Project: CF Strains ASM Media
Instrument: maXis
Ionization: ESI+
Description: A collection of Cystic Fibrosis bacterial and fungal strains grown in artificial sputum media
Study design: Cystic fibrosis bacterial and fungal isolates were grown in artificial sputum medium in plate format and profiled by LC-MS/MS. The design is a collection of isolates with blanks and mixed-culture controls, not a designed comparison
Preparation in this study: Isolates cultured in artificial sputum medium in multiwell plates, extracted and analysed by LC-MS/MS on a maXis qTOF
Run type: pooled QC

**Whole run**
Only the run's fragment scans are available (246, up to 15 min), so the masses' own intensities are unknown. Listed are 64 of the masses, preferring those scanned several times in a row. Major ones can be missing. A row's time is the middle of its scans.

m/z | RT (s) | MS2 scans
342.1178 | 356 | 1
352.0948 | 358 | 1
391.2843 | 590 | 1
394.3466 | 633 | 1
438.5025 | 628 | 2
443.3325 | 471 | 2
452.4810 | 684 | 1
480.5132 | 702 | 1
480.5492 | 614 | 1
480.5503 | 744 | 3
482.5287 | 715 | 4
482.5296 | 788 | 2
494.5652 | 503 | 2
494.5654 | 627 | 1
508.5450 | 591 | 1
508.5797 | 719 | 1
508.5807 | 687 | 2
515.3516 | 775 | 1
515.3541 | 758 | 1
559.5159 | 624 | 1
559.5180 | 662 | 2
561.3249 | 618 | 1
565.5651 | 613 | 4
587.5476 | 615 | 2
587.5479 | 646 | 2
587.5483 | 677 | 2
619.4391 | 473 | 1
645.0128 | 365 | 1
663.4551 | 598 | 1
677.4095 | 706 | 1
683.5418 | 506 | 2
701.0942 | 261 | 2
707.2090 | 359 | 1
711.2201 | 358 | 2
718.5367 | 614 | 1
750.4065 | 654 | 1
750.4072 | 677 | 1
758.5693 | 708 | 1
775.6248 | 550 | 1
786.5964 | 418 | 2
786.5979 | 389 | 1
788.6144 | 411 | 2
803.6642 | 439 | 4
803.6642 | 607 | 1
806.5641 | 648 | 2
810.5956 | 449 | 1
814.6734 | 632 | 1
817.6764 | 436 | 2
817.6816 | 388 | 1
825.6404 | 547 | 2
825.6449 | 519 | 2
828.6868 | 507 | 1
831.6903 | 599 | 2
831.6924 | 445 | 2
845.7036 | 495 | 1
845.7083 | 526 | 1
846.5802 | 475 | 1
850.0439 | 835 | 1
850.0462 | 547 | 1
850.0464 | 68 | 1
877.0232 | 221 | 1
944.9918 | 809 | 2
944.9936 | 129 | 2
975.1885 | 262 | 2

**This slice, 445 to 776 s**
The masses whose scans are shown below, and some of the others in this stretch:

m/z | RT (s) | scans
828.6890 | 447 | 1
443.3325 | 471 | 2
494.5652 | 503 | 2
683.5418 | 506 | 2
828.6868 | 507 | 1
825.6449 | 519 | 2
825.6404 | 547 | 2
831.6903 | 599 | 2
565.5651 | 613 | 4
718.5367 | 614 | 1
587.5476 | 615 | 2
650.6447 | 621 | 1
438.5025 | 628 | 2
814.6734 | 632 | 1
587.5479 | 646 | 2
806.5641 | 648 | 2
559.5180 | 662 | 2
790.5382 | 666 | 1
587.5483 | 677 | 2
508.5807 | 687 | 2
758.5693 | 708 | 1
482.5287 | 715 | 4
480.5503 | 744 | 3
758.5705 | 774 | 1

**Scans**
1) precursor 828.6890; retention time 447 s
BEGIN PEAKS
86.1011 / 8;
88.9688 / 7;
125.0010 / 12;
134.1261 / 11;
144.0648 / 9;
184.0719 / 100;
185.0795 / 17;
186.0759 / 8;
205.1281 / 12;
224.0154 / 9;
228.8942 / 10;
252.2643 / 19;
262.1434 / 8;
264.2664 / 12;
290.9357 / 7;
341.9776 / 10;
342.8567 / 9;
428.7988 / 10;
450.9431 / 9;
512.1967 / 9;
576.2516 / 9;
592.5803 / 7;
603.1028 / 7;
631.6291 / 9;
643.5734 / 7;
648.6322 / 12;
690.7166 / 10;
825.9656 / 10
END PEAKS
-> Level 3: PC O-40:2 | C48H94NO7P | [M+H]+.
Annotated peaks:
  125.0010 = C2H6O4P+
  144.0648 = C6H10NO3+
  185.0795 = C9H13O4+
  262.1434 = C15H20NO3+
  264.2664 = C18H34N+
  648.6322 = C42H82NO3+

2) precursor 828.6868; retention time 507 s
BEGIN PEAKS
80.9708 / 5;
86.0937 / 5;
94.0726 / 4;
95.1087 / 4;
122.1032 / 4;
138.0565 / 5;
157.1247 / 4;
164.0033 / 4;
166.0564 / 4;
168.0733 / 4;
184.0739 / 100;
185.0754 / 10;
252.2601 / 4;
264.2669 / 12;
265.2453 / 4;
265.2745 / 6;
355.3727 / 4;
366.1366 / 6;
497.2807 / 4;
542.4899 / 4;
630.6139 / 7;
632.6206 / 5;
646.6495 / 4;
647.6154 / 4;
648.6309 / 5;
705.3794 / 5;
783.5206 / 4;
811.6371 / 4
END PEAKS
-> [M+H]+ of PC O-40:2, C48H94NO7P (rule-based lipid annotation).
Annotated peaks:
  264.2669 = C18H34N+
  648.6309 = C42H82NO3+

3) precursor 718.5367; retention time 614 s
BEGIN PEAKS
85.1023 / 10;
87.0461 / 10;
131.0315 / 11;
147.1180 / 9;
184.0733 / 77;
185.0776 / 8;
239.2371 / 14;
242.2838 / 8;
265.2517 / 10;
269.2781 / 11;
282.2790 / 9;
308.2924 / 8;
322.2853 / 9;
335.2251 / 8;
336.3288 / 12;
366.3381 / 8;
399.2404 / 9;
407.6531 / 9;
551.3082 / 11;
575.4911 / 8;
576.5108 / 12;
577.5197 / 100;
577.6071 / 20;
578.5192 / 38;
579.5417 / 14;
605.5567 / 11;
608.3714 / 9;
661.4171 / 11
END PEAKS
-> The ion is C39H77NO8P+. (p = 1.00).
Annotated peaks:
  85.1023 = C6H13+
  147.1180 = C11H15+
  239.2371 = C16H31O+
  242.2838 = C16H36N+
  265.2517 = C18H33O+
  282.2790 = C18H36NO+
  308.2924 = C20H38NO+
  336.3288 = C22H42NO+
  366.3381 = C23H44NO2+
  576.5108 = C33H71NO4P+
  577.5197 = C37H69O4+

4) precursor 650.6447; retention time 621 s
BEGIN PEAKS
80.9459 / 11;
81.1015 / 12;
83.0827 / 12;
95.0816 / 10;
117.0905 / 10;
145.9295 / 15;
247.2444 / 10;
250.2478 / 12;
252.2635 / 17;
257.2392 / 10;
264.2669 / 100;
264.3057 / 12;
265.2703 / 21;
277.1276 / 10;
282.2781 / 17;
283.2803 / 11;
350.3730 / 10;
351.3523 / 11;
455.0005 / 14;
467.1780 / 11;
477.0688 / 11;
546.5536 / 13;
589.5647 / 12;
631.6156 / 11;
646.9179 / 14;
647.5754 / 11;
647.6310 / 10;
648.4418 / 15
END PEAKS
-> Cer 18:1;O2/24:0, C42H83NO3, [M+H]+; ceramide by its class-specific fragments.
Annotated peaks:
  117.0905 = C6H13O2+
  264.2669 = C18H34N+
  282.2781 = C18H36NO+

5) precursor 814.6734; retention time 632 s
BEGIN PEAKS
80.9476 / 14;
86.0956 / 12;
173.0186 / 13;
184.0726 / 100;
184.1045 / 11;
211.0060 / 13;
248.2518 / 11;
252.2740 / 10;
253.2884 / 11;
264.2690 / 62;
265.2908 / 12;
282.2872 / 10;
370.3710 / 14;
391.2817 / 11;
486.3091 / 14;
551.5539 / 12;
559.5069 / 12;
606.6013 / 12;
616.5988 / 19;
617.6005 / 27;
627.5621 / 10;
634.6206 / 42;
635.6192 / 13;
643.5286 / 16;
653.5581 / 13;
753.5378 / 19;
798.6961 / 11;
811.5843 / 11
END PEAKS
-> Level 4: C47H93NO7P+.
Annotated peaks:
  86.0956 = C5H12N+
  253.2884 = C18H37+
  264.2690 = C18H34N+
  265.2908 = C19H37+
  370.3710 = C23H48NO2+
  391.2817 = C24H39O4+
  559.5069 = C37H67O3+

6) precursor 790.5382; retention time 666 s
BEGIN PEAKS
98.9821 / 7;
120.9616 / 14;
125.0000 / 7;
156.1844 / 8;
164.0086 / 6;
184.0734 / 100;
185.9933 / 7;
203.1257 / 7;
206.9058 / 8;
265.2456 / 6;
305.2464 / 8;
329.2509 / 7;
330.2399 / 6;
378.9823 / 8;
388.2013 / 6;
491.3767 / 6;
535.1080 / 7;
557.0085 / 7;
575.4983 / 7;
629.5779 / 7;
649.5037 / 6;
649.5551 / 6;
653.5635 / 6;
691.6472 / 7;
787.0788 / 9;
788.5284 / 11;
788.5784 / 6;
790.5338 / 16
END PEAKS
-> Best ion formula, uncertain: C45H77NO8P+. (p = 0.74).
Annotated peaks:
  125.0000 = C2H6O4P+
  305.2464 = C20H33O2+
  649.5551 = C44H73O3+
  790.5338 = precursor

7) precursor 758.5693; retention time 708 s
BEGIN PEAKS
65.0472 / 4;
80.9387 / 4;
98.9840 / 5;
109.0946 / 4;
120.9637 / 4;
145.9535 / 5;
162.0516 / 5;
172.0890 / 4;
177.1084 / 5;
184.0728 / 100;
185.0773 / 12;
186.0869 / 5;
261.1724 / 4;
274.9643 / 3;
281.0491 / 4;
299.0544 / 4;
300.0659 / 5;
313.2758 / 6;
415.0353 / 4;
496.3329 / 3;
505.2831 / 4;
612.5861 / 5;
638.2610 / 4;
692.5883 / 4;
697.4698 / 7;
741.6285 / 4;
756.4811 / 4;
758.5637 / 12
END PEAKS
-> [M+H]+ of PC 34:2, C42H80NO8P (rule-based lipid annotation).
Annotated peaks:
  98.9840 = H4O4P+
  313.2758 = C19H37O3+
  758.5637 = precursor

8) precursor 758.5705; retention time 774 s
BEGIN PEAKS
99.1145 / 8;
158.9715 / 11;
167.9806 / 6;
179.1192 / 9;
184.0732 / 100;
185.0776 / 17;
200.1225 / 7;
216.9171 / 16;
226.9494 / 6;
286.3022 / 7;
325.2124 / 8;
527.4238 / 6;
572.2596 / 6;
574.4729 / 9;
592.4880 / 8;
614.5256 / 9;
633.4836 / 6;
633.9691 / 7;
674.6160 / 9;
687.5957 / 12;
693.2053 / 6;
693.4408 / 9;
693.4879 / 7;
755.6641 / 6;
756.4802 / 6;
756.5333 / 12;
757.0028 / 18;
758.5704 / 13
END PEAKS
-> phosphatidylcholine; PC 34:2; C42H80NO8P; [M+H]+.
Annotated peaks:
  325.2124 = C15H34O5P+
  527.4238 = C31H60O4P+
  592.4880 = C36H67NO3P+
  614.5256 = C36H73NO4P+
  633.4836 = C35H70O7P+
  758.5704 = precursor

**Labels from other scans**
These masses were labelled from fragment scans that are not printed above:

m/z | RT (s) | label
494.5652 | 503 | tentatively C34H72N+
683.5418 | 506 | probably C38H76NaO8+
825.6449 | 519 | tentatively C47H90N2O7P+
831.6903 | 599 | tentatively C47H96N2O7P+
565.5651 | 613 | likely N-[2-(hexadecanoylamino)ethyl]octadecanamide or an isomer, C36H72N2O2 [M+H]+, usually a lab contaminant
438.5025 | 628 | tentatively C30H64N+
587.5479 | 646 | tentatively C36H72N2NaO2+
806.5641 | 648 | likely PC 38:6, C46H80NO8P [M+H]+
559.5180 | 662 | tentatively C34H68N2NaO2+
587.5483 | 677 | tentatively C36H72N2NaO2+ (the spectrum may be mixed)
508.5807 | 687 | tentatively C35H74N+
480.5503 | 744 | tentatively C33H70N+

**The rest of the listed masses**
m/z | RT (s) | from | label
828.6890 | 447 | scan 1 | PC O-40:2, C48H94NO7P [M+H]+
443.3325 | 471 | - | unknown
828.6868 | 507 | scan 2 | PC O-40:2, C48H94NO7P [M+H]+
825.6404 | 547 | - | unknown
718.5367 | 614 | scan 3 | C39H77NO8P+
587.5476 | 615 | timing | probably [M+Na]+ of the molecule that gives 565.5651 (likely N-[2-(hexadecanoylamino)ethyl]octadecanamide or an isomer), usually a lab contaminant
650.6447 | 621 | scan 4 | Cer 18:1;O2/24:0, C42H83NO3 [M+H]+
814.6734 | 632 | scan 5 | C47H93NO7P+
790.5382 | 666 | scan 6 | tentatively C45H77NO8P+
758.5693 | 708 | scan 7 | PC 34:2, C42H80NO8P [M+H]+
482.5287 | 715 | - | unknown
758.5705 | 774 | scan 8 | PC 34:2, C42H80NO8P [M+H]+

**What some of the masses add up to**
- At 613 s, 2 masses probably come from one molecule, likely N-[2-(hexadecanoylamino)ethyl]octadecanamide or an isomer (C36H72N2O2), usually a lab contaminant: 565.5651 [M+H]+ and 587.5476 [M+Na]+.